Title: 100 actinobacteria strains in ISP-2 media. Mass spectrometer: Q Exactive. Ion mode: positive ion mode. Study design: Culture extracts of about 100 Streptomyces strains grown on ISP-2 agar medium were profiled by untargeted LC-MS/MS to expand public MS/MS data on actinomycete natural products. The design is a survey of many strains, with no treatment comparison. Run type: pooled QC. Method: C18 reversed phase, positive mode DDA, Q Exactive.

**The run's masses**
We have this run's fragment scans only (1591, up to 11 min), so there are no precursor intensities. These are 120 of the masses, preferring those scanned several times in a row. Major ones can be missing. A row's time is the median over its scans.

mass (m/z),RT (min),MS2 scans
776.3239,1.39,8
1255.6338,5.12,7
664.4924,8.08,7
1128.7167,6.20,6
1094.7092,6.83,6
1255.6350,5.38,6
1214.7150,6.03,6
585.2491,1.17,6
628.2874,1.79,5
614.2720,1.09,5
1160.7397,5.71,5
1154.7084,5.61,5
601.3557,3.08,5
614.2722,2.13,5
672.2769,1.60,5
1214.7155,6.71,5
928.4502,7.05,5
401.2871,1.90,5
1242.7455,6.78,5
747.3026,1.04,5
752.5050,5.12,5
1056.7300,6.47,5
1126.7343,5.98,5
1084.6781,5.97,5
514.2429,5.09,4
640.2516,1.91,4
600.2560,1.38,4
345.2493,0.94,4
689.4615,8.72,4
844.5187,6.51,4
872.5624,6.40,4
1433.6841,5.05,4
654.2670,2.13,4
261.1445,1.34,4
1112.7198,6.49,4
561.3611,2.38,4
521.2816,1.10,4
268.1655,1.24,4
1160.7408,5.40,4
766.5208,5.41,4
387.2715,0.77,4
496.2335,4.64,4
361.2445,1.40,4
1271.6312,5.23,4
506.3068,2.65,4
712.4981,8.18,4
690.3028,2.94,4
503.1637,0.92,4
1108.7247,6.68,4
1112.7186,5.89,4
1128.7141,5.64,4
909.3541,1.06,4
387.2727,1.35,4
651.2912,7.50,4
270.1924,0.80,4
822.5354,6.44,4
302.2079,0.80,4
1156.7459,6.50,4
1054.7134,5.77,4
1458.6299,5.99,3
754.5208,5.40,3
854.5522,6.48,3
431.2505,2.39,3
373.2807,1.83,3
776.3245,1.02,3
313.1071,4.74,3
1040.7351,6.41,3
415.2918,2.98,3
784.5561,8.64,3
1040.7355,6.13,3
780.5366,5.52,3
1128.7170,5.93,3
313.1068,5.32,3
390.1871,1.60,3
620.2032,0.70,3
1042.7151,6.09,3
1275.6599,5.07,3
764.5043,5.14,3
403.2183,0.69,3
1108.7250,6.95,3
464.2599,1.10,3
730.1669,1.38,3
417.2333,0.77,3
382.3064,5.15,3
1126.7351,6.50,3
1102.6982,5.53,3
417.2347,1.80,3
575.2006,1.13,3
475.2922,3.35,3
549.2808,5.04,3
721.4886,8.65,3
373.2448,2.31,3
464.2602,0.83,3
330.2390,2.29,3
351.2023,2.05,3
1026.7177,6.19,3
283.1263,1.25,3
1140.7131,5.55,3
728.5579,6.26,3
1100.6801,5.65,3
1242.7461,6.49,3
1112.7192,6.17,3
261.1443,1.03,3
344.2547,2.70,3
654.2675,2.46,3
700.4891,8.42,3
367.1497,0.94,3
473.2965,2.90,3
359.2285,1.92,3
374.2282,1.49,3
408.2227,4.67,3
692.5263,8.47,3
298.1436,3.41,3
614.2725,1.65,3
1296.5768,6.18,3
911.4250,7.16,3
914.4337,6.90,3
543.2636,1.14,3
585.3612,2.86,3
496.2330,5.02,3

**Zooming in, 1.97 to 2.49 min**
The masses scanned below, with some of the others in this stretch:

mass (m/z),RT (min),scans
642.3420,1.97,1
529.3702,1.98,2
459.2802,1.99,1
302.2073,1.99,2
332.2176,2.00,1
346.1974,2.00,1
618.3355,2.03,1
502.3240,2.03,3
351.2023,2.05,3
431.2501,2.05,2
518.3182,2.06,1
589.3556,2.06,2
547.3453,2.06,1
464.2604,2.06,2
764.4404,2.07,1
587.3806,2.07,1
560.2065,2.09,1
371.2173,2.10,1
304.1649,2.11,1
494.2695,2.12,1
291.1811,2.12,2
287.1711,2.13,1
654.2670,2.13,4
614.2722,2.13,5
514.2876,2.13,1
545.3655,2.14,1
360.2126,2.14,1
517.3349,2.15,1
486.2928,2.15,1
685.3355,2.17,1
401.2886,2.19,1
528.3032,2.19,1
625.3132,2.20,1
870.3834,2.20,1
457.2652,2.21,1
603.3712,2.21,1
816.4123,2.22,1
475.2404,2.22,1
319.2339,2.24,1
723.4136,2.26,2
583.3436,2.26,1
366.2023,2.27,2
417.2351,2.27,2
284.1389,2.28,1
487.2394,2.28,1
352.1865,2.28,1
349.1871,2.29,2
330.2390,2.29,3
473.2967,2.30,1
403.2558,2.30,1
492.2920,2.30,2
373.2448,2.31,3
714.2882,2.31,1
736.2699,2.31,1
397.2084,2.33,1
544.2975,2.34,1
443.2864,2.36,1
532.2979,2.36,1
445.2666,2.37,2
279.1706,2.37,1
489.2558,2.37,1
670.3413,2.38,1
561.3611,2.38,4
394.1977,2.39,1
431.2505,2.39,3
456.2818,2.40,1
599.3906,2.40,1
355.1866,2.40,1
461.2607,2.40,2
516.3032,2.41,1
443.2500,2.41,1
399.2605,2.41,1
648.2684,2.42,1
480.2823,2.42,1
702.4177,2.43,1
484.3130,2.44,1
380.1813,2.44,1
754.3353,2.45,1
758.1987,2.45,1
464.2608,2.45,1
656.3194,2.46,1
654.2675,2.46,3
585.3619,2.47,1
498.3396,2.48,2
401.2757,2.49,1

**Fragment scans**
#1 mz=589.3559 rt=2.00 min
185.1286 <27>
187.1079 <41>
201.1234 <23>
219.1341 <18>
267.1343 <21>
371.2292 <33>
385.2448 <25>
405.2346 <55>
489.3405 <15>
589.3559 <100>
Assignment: C26H49N6O9+; most likely C26H48N6O9 as [M+H]+. No structure assigned. Likely class: Fatty Acyls.
Assigned peaks:
m/z 185.1286 C9H17N2O2+
m/z 187.1079 C8H15N2O3+
m/z 201.1234 C9H17N2O3+
m/z 219.1341 C9H19N2O4+
m/z 267.1343 C13H19N2O4+
m/z 371.2292 C17H31N4O5+
m/z 385.2448 C18H33N4O5+
m/z 405.2346 C17H33N4O7+ loss of C9H16N2O2
m/z 489.3405 C22H45N6O6+ loss of C4H4O3
m/z 589.3559 precursor

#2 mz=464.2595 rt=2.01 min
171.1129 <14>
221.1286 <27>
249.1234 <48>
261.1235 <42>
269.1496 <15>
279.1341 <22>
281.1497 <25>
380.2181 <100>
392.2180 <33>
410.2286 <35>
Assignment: Neutral losses: 3 H2O to 410.2286. Small ions: 171.1129 C8H15N2O2+.

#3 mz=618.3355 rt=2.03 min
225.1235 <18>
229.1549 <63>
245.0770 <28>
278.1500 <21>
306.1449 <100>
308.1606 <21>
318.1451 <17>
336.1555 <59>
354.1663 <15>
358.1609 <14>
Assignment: No annotation.

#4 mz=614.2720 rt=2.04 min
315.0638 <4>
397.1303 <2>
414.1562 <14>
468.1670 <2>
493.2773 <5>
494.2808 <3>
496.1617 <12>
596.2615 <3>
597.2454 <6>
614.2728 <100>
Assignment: Level 4: C32H38ClF2N5O3 | [M+H]+.
Assigned peaks:
m/z 315.0638 C15H12ClN4O2+
m/z 414.1562 C25H25ClF2O+•
m/z 468.1670 C28H27ClF2O2+•
m/z 494.2808 C29H37FN3O3+ loss of C3H2ClFN2
m/z 596.2615 C32H37ClF2N5O2+ loss of H2O
m/z 597.2454 C32H36ClF2N4O3+ loss of NH3
m/z 614.2728 precursor

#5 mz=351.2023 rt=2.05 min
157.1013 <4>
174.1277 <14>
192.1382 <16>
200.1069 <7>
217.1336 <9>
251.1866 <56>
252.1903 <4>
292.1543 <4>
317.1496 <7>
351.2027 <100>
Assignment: C17H27N4O4+; most likely C17H26N4O4 as [M+H]+. No structure assigned.
Possible structures for C17H26N4O4 [M+H]+ (probability):
NC(N)=NCCCC(O)C(Cc1ccccc1)NC(=O)CCC(=O)O (in silico), p=0.21
other, p=0.79
Assigned peaks:
m/z 157.1013 C12H13+ loss of C5H14N4O4
m/z 174.1277 C12H16N+ loss of C5H11N3O4
m/z 192.1382 C12H18NO+ loss of C5H9N3O3
m/z 200.1069 C13H14NO+ loss of C4H13N3O3
m/z 217.1336 C13H17N2O+ loss of C4H10N2O3
m/z 251.1866 C13H23N4O+ loss of C4H4O3
m/z 292.1543 C16H22NO4+ loss of CH5N3
m/z 351.2027 precursor

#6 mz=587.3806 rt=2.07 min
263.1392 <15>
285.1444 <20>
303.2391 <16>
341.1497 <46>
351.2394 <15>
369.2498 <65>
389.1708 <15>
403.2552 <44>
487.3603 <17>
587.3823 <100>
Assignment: Ranked ion formulas (unconfirmed): C32H51N4O6+, score 0.15.

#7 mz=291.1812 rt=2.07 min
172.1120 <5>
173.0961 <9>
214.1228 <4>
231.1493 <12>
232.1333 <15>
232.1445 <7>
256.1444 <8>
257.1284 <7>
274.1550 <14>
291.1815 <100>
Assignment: C15H23N4O2+; most likely C15H22N4O2 as [M+H]+. No structure assigned.
Assigned peaks:
m/z 172.1120 C12H14N+ loss of C3H9N3O2
m/z 173.0961 C12H13O+ loss of C3H10N4O
m/z 214.1228 C14H16NO+ loss of CH7N3O
m/z 231.1493 C14H19N2O+ loss of CH4N2O
m/z 232.1333 C14H18NO2+ loss of CH5N3
m/z 232.1445 C13H18N3O+ loss of C2H5NO
m/z 256.1444 C15H18N3O+ loss of H2O + NH3
m/z 274.1550 C15H20N3O2+ loss of NH3
m/z 291.1815 precursor

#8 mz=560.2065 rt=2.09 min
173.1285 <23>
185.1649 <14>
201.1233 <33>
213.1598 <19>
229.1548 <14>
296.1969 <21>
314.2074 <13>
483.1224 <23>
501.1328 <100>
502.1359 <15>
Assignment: Ranked ion formulas (unconfirmed): C27H34N3O8S+, score 0.25. Neutral losses: C3H9N to 501.1328. Small ions: 173.1285 C8H17N2O2+.

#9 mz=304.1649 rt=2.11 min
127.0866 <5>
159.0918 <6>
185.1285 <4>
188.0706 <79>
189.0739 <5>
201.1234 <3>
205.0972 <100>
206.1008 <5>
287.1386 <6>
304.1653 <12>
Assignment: Tentatively Val-trp, CC(C)C(N)C(=O)NC(Cc1c[nH]c2ccccc12)C(=O)O or a related isomer (C16H21N3O3, [M+H]+). Likely class: Carboxylic acids and derivatives.
Assigned peaks:
m/z 127.0866 C6H11N2O+ loss of C10H11NO2
m/z 159.0918 C10H11N2+ loss of C6H11NO3
m/z 188.0706 C11H10NO2+ loss of C5H12N2O
m/z 205.0972 C11H13N2O2+ loss of C5H9NO
m/z 287.1386 C16H19N2O3+ loss of NH3
m/z 304.1653 precursor

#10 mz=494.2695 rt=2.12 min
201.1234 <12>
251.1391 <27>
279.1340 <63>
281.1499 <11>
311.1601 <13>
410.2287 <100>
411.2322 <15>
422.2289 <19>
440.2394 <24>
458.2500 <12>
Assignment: No annotation.

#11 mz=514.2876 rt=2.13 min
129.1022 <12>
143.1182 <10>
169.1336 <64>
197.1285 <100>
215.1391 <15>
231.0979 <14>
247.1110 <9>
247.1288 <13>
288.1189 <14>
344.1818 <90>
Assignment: Ion formula probably C23H40N5O8+.
Assigned peaks:
m/z 129.1022 C6H13N2O+
m/z 143.1182 C7H15N2O+
m/z 169.1336 C9H17N2O+
m/z 197.1285 C10H17N2O2+
m/z 215.1391 C10H19N2O3+
m/z 231.0979 C9H15N2O5+
m/z 247.1110 C18H15O+
m/z 247.1288 C10H19N2O5+
m/z 288.1189 C11H18N3O6+
m/z 344.1818 C15H26N3O6+ loss of C8H14N2O2

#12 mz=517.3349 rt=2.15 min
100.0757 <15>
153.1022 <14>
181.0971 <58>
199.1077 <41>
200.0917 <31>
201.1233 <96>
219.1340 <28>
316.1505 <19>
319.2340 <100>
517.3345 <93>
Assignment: Tentatively abloxime / IC202C, NCCCCCN(O)C(=O)CCC(=O)NCCCCCN(O)C(=O)CCC(=O)NCCCCC=NO or a related isomer (C23H44N6O7, [M+H]+).
Assigned peaks:
m/z 100.0757 C5H10NO+
m/z 153.1022 C8H13N2O+
m/z 181.0971 C9H13N2O2+
m/z 199.1077 C9H15N2O3+
m/z 200.0917 C9H14NO4+
m/z 201.1233 C9H17N2O3+
m/z 219.1340 C9H19N2O4+
m/z 316.1505 C13H22N3O6+
m/z 319.2340 C14H31N4O4+ loss of C9H14N2O3
m/z 517.3345 precursor

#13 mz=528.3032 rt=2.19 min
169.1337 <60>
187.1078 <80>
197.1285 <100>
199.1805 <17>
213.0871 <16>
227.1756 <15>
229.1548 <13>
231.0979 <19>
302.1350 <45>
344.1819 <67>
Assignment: Ion formula probably C24H42N5O8+.
Assigned peaks:
m/z 169.1337 C9H17N2O+
m/z 187.1078 C8H15N2O3+
m/z 197.1285 C10H17N2O2+
m/z 199.1805 C11H23N2O+
m/z 213.0871 C9H13N2O4+
m/z 227.1756 C12H23N2O2+
m/z 229.1548 C11H21N2O3+
m/z 231.0979 C9H15N2O5+
m/z 302.1350 C12H20N3O6+
m/z 344.1819 C15H26N3O6+ loss of C9H16N2O2

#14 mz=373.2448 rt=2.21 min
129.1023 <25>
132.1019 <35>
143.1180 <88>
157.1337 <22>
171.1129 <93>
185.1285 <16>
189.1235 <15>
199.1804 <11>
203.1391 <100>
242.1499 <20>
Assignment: C17H33N4O5+; most likely C17H32N4O5 as [M+H]+. No structure assigned.
Assigned peaks:
m/z 129.1023 C6H13N2O+
m/z 132.1019 C6H14NO2+
m/z 143.1180 C7H15N2O+
m/z 157.1337 C8H17N2O+
m/z 171.1129 C8H15N2O2+
m/z 185.1285 C9H17N2O2+ loss of C8H16N2O3
m/z 189.1235 C8H17N2O3+ loss of C9H16N2O2
m/z 199.1804 C11H23N2O+ loss of C6H10N2O4
m/z 203.1391 C9H19N2O3+ loss of C8H14N2O2
m/z 242.1499 C11H20N3O3+ loss of C6H13NO2

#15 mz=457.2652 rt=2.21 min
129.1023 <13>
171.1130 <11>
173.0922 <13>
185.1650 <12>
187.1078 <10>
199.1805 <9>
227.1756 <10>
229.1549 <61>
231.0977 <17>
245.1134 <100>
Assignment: Ion formula probably C21H37N4O7+.
Assigned peaks:
m/z 129.1023 C6H13N2O+
m/z 171.1130 C8H15N2O2+
m/z 173.0922 C7H13N2O3+
m/z 185.1650 C10H21N2O+
m/z 187.1078 C8H15N2O3+
m/z 199.1805 C11H23N2O+
m/z 227.1756 C12H23N2O2+
m/z 229.1549 C11H21N2O3+
m/z 231.0977 C9H15N2O5+
m/z 245.1134 C10H17N2O5+

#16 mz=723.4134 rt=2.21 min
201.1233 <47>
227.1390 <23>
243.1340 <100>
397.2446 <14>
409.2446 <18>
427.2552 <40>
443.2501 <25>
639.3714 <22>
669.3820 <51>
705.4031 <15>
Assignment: Tentatively CC(=O)N(O)CCCCCNC(=O)CCC(=O)N(O)CCCCCNC(=O)CCC(=O)N(O)CCCCCNCC1(O)OC(CO)C(O)C1O or a related isomer (C31H58N6O13, [M+H]+). Likely class: Organooxygen compounds.
Possible structures for C31H58N6O13 [M+H]+ (probability):
CC(=O)N(O)CCCCCNC(=O)CCC(=O)N(O)CCCCCNC(=O)CCC(=O)N(O)CCCCCNCC1(O)OC(CO)C(O)C1O, p=0.39
other, p=0.61
Assigned peaks:
m/z 201.1233 C9H17N2O3+
m/z 227.1390 C11H19N2O3+
m/z 243.1340 C11H19N2O4+
m/z 669.3820 C31H53N6O10+ loss of 3 H2O
m/z 705.4031 C31H57N6O12+ loss of H2O

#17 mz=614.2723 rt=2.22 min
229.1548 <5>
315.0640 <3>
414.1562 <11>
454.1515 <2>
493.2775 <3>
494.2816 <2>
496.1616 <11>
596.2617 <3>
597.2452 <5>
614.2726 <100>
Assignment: Level 4: C30H37F2N7O3S | [M+H]+.
Assigned peaks:
m/z 229.1548 C11H21N2O3+
m/z 454.1515 C23H22F2N5OS+ loss of C7H16N2O2
m/z 493.2775 C29H35F2N4O+ loss of CH3N3O2S
m/z 496.1616 C25H24F2N5O2S+ loss of C5H14N2O
m/z 596.2617 C30H36F2N7O2S+ loss of H2O
m/z 597.2452 C30H35F2N6O3S+ loss of NH3
m/z 614.2726 precursor

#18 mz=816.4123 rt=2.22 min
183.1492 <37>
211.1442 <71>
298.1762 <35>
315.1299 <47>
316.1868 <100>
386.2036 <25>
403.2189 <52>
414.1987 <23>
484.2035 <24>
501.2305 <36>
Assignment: Unknown.

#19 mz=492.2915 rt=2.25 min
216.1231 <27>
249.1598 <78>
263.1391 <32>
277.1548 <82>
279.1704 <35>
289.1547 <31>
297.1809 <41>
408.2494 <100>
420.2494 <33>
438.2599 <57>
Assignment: Neutral losses: 3 H2O to 438.2599.

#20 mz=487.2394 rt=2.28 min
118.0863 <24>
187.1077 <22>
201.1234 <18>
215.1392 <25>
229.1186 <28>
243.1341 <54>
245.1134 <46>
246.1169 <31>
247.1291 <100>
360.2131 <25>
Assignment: Ion formula probably C21H35N4O9+.
Assigned peaks:
m/z 118.0863 C5H12NO2+
m/z 187.1077 C8H15N2O3+
m/z 201.1234 C9H17N2O3+
m/z 215.1392 C10H19N2O3+
m/z 229.1186 C10H17N2O4+
m/z 243.1341 C11H19N2O4+
m/z 245.1134 C10H17N2O5+
m/z 247.1291 C10H19N2O5+
m/z 360.2131 C16H30N3O6+ loss of C5H5NO3

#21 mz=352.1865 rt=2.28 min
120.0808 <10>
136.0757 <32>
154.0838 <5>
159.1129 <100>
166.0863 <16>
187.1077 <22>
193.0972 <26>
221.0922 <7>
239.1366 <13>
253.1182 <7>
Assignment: C17H26N3O5+; most likely C17H25N3O5 as [M+H]+. No structure assigned. Likely class: Polypeptides.
Possible structures for C17H25N3O5 [M+H]+ (probability):
Ser-Val-Phe, CC(C)C(NC(=O)C(N)CO)C(=O)NC(Cc1ccccc1)C(=O)O, p=0.24
Val-Ser-Phe, CC(C)C(N)C(=O)NC(CO)C(=O)NC(Cc1ccccc1)C(=O)O, p=0.04
other, p=0.72
Assigned peaks:
m/z 120.0808 C8H10N+
m/z 136.0757 C8H10NO+
m/z 159.1129 C7H15N2O2+ loss of C10H11NO3
m/z 166.0863 C9H12NO2+ loss of C8H14N2O3
m/z 187.1077 C8H15N2O3+ loss of C9H11NO2
m/z 193.0972 C10H13N2O2+ loss of C7H13NO3
m/z 221.0922 C11H13N2O3+ loss of C6H13NO2
m/z 253.1182 C12H17N2O4+ loss of C5H9NO

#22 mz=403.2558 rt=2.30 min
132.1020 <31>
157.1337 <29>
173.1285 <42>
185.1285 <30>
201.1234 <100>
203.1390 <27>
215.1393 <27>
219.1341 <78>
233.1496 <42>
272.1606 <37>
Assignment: Ion formula probably C18H35N4O6+.
Assigned peaks:
m/z 132.1020 C6H14NO2+
m/z 157.1337 C8H17N2O+
m/z 173.1285 C8H17N2O2+
m/z 185.1285 C9H17N2O2+
m/z 201.1234 C9H17N2O3+
m/z 203.1390 C9H19N2O3+
m/z 215.1393 C10H19N2O3+ loss of C8H16N2O3
m/z 219.1341 C9H19N2O4+ loss of C9H16N2O2
m/z 233.1496 C10H21N2O4+ loss of C8H14N2O2
m/z 272.1606 C12H22N3O4+ loss of C6H13NO2

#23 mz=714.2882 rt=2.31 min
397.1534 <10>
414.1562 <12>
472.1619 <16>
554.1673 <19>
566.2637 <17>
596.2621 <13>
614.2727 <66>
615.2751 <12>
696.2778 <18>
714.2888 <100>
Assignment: Neutral losses: H2O to 696.2778.

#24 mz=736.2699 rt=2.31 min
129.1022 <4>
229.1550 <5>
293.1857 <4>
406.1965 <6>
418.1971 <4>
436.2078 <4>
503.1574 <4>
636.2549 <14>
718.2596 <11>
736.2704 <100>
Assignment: Ranked ion formulas (unconfirmed): C36H37F3N7O7+, score 0.47; C35H41F3N3O11+, score 0.47. Neutral losses: H2O to 718.2596. Small ions: 129.1022 C6H13N2O+.

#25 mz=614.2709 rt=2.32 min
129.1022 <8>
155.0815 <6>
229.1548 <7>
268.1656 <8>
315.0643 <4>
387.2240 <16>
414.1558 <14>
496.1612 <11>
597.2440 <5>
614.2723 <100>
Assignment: Ranked ion formulas (unconfirmed): C31H40N3O10+, score 0.80. If right, neutral C31H39N3O10, [M+H]+. Assuming C31H40N3O10+: peaks explained: 597.2440 C31H37N2O10+, 496.1612 C26H26NO9+, 414.1558 C22H24NO7+, 268.1656 C13H22N3O3+, 229.1548 C11H21N2O3+, 155.0815 C7H11N2O2+, 129.1022 C6H13N2O+. Neutral losses: NH3 to 597.2440.

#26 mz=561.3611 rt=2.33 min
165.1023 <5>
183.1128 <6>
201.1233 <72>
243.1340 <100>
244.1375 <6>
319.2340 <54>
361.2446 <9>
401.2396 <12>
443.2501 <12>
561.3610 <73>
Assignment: Putatively deferoxamine (C25H48N6O8, [M+H]+): CC(=O)N(O)CCCCCNC(=O)CCC(=O)N(O)CCCCCNC(=O)CCC(=O)N(O)CCCCCN. Belongs to Organic acids and derivatives > Carboxylic acids and derivatives.
Assigned peaks:
m/z 165.1023 C9H13N2O+
m/z 183.1128 C9H15N2O2+
m/z 201.1233 C9H17N2O3+
m/z 243.1340 C11H19N2O4+ (piece *C(=O)CCC(=O)NCCCCCN(O)C(C)=O)
m/z 319.2340 C14H31N4O4+ (piece *N(O)CCCCCNC(=O)CCC(=O)N(O)CCCCCN)
m/z 361.2446 C16H33N4O5+
m/z 401.2396 C18H33N4O6+ loss of C7H16N2O2
m/z 443.2501 C20H35N4O7+ loss of C5H14N2O
m/z 561.3610 precursor

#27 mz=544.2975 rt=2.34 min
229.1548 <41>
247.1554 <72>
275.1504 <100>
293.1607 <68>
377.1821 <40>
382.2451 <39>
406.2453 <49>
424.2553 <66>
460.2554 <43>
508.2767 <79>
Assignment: Neutral losses: 2 H2O to 508.2767, C6H10O5 to 382.2451.

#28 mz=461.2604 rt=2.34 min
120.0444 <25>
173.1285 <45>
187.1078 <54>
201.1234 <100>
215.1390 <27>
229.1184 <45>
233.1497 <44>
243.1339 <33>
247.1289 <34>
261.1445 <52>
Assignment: Ion formula probably C20H37N4O8+.
Assigned peaks:
m/z 120.0444 C7H6NO+
m/z 173.1285 C8H17N2O2+
m/z 187.1078 C8H15N2O3+
m/z 201.1234 C9H17N2O3+
m/z 215.1390 C10H19N2O3+
m/z 229.1184 C10H17N2O4+
m/z 233.1497 C10H21N2O4+
m/z 243.1339 C11H19N2O4+
m/z 247.1289 C10H19N2O5+
m/z 261.1445 C11H21N2O5+

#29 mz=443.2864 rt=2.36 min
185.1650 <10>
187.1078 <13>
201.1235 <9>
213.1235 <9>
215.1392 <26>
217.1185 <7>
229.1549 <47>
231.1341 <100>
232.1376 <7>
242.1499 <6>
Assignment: Ion formula probably C21H39N4O6+. This scan alone may not settle the call.
Assigned peaks:
m/z 185.1650 C10H21N2O+
m/z 187.1078 C8H15N2O3+
m/z 201.1235 C9H17N2O3+
m/z 213.1235 C10H17N2O3+
m/z 215.1392 C10H19N2O3+
m/z 217.1185 C9H17N2O4+
m/z 229.1549 C11H21N2O3+
m/z 231.1341 C10H19N2O4+
m/z 242.1499 C11H20N3O3+

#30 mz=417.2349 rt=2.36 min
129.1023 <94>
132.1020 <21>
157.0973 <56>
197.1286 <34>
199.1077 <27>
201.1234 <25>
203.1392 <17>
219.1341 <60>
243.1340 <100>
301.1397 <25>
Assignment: Ion formula probably C18H33N4O7+.
Assigned peaks:
m/z 129.1023 C6H13N2O+
m/z 132.1020 C6H14NO2+
m/z 157.0973 C7H13N2O2+
m/z 197.1286 C10H17N2O2+
m/z 199.1077 C9H15N2O3+
m/z 201.1234 C9H17N2O3+
m/z 203.1392 C9H19N2O3+
m/z 219.1341 C9H19N2O4+ loss of C9H14N2O3
m/z 243.1340 C11H19N2O4+ loss of C7H14N2O3
m/z 301.1397 C13H21N2O6+ loss of C5H12N2O

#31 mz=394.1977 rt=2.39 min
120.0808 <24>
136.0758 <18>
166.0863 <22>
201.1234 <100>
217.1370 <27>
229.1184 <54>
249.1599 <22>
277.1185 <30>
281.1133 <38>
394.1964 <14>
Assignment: Likely Glu-Val-Phe, CC(C)C(NC(=O)C(N)CCC(=O)O)C(=O)NC(Cc1ccccc1)C(=O)O or a close isomer (C19H27N3O6, [M+H]+).
Assigned peaks:
m/z 120.0808 C8H10N+
m/z 136.0758 C8H10NO+
m/z 166.0863 C9H12NO2+
m/z 201.1234 C9H17N2O3+ loss of C10H11NO3
m/z 229.1184 C10H17N2O4+ loss of C9H11NO2
m/z 249.1599 C14H21N2O2+ loss of C5H7NO4
m/z 277.1185 C14H17N2O4+ loss of C5H11NO2
m/z 281.1133 C13H17N2O5+ loss of C6H11NO
m/z 394.1964 precursor

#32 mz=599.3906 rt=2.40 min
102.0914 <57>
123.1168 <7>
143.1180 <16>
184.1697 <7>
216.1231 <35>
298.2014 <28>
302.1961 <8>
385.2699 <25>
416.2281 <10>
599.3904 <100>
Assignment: Ranked ion formulas (unconfirmed): C31H55N2O9+, score 0.56. Assuming C31H55N2O9+: peaks explained: 416.2281 C20H34NO8+, 385.2699 C20H37N2O5+, 302.1961 C15H28NO5+, 298.2014 C16H28NO4+, 216.1231 C10H18NO4+, 184.1697 C11H22NO+, 143.1180 C7H15N2O+, 123.1168 C9H15+, 102.0914 C5H12NO+.

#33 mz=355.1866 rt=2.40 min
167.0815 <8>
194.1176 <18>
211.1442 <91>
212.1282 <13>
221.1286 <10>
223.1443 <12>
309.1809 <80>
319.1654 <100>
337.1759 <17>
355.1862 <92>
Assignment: Tentatively CC(C)CC1C(=O)N2CCCC2C2(O)OC(C(=O)O)(C(C)C)C(=O)N12 or a related isomer (C17H26N2O6, [M+H]+).
Possible structures for C17H26N2O6 [M+H]+ (probability):
CC(C)CC1C(=O)N2CCCC2C2(O)OC(C(=O)O)(C(C)C)C(=O)N12, p=0.27
other, p=0.73
Assigned peaks:
m/z 167.0815 C8H11N2O2+ loss of C9H16O4
m/z 194.1176 C11H16NO2+ loss of C6H11NO4
m/z 211.1442 C11H19N2O2+ loss of C6H8O4
m/z 212.1282 C11H18NO3+ loss of C6H9NO3
m/z 221.1286 C12H17N2O2+ loss of C5H10O4
m/z 223.1443 C12H19N2O2+ loss of C5H8O4
m/z 309.1809 C16H25N2O4+ loss of CH2O2
m/z 319.1654 C17H23N2O4+ loss of 2 H2O
m/z 337.1759 C17H25N2O5+ loss of H2O
m/z 355.1862 precursor

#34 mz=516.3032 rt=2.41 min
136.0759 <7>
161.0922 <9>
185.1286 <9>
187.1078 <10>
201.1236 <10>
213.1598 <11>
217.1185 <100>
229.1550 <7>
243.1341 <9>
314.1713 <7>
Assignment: Ion formula probably C23H42N5O8+.
Assigned peaks:
m/z 136.0759 C8H10NO+
m/z 161.0922 C6H13N2O3+
m/z 185.1286 C9H17N2O2+
m/z 187.1078 C8H15N2O3+
m/z 201.1236 C9H17N2O3+
m/z 213.1598 C11H21N2O2+
m/z 217.1185 C9H17N2O4+
m/z 229.1550 C11H21N2O3+
m/z 243.1341 C11H19N2O4+
m/z 314.1713 C14H24N3O5+

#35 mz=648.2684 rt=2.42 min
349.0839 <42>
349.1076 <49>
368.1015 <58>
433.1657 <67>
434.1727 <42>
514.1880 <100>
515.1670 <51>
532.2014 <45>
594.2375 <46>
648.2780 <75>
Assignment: Ranked ion formulas (unconfirmed): C36H39N3NaO7+, score 0.24. Neutral losses: 3 H2O to 594.2375.

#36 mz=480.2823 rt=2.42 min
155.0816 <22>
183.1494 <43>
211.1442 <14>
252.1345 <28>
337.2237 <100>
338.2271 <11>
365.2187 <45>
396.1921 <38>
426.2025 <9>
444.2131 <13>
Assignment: Tentatively CCC(C)C(NC(=O)C1CCCN1C(=O)CNC(=O)C1CCCN1)C(=O)N1CCCC1C(=O)O or a related isomer (C23H37N5O6, [M+H]+). Likely class: Polypeptides.
Possible structures for C23H37N5O6 [M+H]+ (probability):
CCC(C)C(NC(=O)C1CCCN1C(=O)CNC(=O)C1CCCN1)C(=O)N1CCCC1C(=O)O, p=0.41
CC(C)CC(NC(=O)C1CCCN1C(=O)CNC(=O)C1CCCN1)C(=O)N1CCCC1C(=O)O (in silico), p=0.04
other, p=0.55
Assigned peaks:
m/z 155.0816 C7H11N2O2+
m/z 183.1494 C10H19N2O+
m/z 211.1442 C11H19N2O2+
m/z 252.1345 C12H18N3O3+
m/z 337.2237 C17H29N4O3+ loss of C6H9NO3
m/z 365.2187 C18H29N4O4+ loss of C5H9NO2

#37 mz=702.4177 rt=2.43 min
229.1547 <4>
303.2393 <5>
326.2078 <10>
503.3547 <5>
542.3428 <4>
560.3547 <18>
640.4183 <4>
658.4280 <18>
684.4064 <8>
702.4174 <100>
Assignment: Neutral losses: H2O to 684.4064, CO2 to 658.4280.

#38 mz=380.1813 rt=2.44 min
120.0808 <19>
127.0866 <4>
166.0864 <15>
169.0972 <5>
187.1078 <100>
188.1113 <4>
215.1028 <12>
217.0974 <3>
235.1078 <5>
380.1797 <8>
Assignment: Likely Asp-Val-Phe, CC(C)C(NC(=O)C(N)CC(=O)O)C(=O)NC(Cc1ccccc1)C(=O)O or a close isomer (C18H25N3O6, [M+H]+). Likely class: Polypeptides.
Assigned peaks:
m/z 120.0808 C8H10N+
m/z 127.0866 C6H11N2O+
m/z 166.0864 C9H12NO2+
m/z 169.0972 C8H13N2O2+
m/z 187.1078 C8H15N2O3+ loss of C10H11NO3
m/z 215.1028 C9H15N2O4+ loss of C9H11NO2
m/z 235.1078 C12H15N2O3+ loss of C6H11NO3
m/z 380.1797 precursor

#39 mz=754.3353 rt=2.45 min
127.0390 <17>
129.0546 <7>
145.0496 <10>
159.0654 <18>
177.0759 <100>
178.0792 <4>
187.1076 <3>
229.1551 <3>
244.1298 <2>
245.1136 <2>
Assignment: C29H56NO21+; most likely C29H52O21 as [M+NH4]+. No structure assigned. Likely class: Organooxygen compounds.
Possible structures for C29H52O21 [M+NH4]+ (probability):
COC1C(CO)OC(OCC2OC(OC3C(CO)OC(C)C(O)C3O)C(O)C(O)C2OC2OC(CO)C(OC)C(O)C2OCCO)C(O)C1O, p=0.43
CCOC1C(CO)OC(OC2C(COC3OC(CO)C(OC4OC(CO)C(OCC)C(O)C4O)C(O)C3O)OC(OC)C(O)C2O)C(O)C1O, p=0.10
COC1OC(CO)C(OC2OC(CO)C(OC3OC(CO)C(OC4OC(CO)C(O)C(OC)C4O)C(OC)C3O)C(OC)C2O)C(OC)C1O (in silico), p=0.05
other, p=0.42
Assigned peaks:
m/z 127.0390 C6H7O3+
m/z 129.0546 C6H9O3+
m/z 145.0496 C6H9O4+
m/z 159.0654 C7H11O4+
m/z 177.0759 C7H13O5+

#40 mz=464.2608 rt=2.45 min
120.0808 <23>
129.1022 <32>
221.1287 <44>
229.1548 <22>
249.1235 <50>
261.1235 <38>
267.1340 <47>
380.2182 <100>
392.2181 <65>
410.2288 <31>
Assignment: Neutral losses: 3 H2O to 410.2288. Small ions: 129.1022 C6H13N2O+, 120.0808 C8H10N+.

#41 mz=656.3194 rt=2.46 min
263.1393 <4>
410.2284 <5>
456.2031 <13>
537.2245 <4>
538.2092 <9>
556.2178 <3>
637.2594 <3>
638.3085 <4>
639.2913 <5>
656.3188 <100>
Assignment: Ranked ion formulas (unconfirmed): C34H46N3O10+, score 0.22; C35H50N3O5S2+, score 0.15. Neutral losses: NH3 to 639.2913, H2O to 638.3085.

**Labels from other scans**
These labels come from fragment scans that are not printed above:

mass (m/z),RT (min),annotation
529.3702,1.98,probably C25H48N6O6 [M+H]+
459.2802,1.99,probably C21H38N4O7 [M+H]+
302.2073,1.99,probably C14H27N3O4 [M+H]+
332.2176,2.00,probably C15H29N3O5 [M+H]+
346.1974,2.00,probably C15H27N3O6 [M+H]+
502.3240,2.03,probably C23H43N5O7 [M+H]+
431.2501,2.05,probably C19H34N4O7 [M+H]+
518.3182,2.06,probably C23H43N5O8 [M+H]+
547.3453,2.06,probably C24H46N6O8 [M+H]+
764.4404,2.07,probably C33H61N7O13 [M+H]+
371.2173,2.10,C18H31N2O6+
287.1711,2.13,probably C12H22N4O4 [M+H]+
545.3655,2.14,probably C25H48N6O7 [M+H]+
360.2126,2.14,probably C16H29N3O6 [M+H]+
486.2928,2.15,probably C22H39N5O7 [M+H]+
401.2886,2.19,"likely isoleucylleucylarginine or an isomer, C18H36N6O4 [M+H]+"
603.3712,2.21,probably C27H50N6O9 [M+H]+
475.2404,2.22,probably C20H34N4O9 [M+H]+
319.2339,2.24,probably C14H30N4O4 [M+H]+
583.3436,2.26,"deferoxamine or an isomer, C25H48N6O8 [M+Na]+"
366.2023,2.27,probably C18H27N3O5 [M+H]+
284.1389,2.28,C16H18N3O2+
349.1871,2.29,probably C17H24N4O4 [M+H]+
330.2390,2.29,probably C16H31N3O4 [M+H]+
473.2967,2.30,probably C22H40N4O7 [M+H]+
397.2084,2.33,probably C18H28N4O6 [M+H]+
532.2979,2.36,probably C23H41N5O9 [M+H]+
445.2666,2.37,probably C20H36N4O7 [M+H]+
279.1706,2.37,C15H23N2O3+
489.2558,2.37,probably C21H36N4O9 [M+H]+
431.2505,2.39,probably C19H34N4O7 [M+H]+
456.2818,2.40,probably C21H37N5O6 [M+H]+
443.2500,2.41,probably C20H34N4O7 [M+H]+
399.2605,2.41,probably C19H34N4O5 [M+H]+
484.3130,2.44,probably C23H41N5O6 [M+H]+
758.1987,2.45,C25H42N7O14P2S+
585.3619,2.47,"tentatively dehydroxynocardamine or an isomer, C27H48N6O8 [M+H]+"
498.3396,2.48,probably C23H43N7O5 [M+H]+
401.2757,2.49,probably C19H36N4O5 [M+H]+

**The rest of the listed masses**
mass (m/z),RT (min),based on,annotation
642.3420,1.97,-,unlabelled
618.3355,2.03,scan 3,unlabelled
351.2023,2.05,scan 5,probably C17H26N4O4 [M+H]+
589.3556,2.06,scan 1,probably C26H48N6O9 [M+H]+
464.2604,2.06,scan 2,unlabelled
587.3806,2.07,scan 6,unlabelled
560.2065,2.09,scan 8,unlabelled
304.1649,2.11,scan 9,"tentatively Val-trp or an isomer, C16H21N3O3 [M+H]+"
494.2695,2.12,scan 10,unlabelled
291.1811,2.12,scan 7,probably C15H22N4O2 [M+H]+
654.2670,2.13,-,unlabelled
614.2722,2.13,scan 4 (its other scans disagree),probably C32H38ClF2N5O3 [M+H]+
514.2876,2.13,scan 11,tentatively C23H40N5O8+
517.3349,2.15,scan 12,"tentatively abloxime / IC202C or an isomer, C23H44N6O7 [M+H]+"
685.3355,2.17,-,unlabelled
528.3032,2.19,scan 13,tentatively C24H42N5O8+
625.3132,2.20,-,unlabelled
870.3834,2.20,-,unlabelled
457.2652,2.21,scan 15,tentatively C21H37N4O7+
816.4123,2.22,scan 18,unlabelled
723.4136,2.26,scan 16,"tentatively CC(=O)N(O)CCCCCNC(=O)CCC(=O)N(O)CCCCCNC(=O)CCC(=O)N(O)CCCCCNCC1(O)OC(CO)C(O)C1O or an isomer, C31H58N6O13 [M+H]+"
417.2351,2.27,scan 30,tentatively C18H33N4O7+
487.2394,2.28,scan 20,tentatively C21H35N4O9+
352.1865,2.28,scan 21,probably C17H25N3O5 [M+H]+
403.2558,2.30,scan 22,tentatively C18H35N4O6+
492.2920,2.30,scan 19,unlabelled
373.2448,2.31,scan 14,probably C17H32N4O5 [M+H]+
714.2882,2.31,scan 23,unlabelled
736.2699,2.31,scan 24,unlabelled
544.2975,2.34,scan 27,unlabelled
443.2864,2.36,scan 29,tentatively C21H39N4O6+
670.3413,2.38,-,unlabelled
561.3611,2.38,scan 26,"putatively deferoxamine, C25H48N6O8 [M+H]+"
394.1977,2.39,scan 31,"likely Glu-Val-Phe or an isomer, C19H27N3O6 [M+H]+"
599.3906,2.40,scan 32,unlabelled
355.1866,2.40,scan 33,"tentatively CC(C)CC1C(=O)N2CCCC2C2(O)OC(C(=O)O)(C(C)C)C(=O)N12 or an isomer, C17H26N2O6 [M+H]+"
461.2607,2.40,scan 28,tentatively C20H37N4O8+
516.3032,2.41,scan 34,tentatively C23H42N5O8+
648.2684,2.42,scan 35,unlabelled
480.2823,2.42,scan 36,"tentatively CCC(C)C(NC(=O)C1CCCN1C(=O)CNC(=O)C1CCCN1)C(=O)N1CCCC1C(=O)O or an isomer, C23H37N5O6 [M+H]+"
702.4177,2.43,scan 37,unlabelled
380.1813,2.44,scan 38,"likely Asp-Val-Phe or an isomer, C18H25N3O6 [M+H]+"
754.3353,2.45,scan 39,probably C29H52O21 [M+NH4]+
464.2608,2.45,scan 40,unlabelled
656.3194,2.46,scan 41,unlabelled
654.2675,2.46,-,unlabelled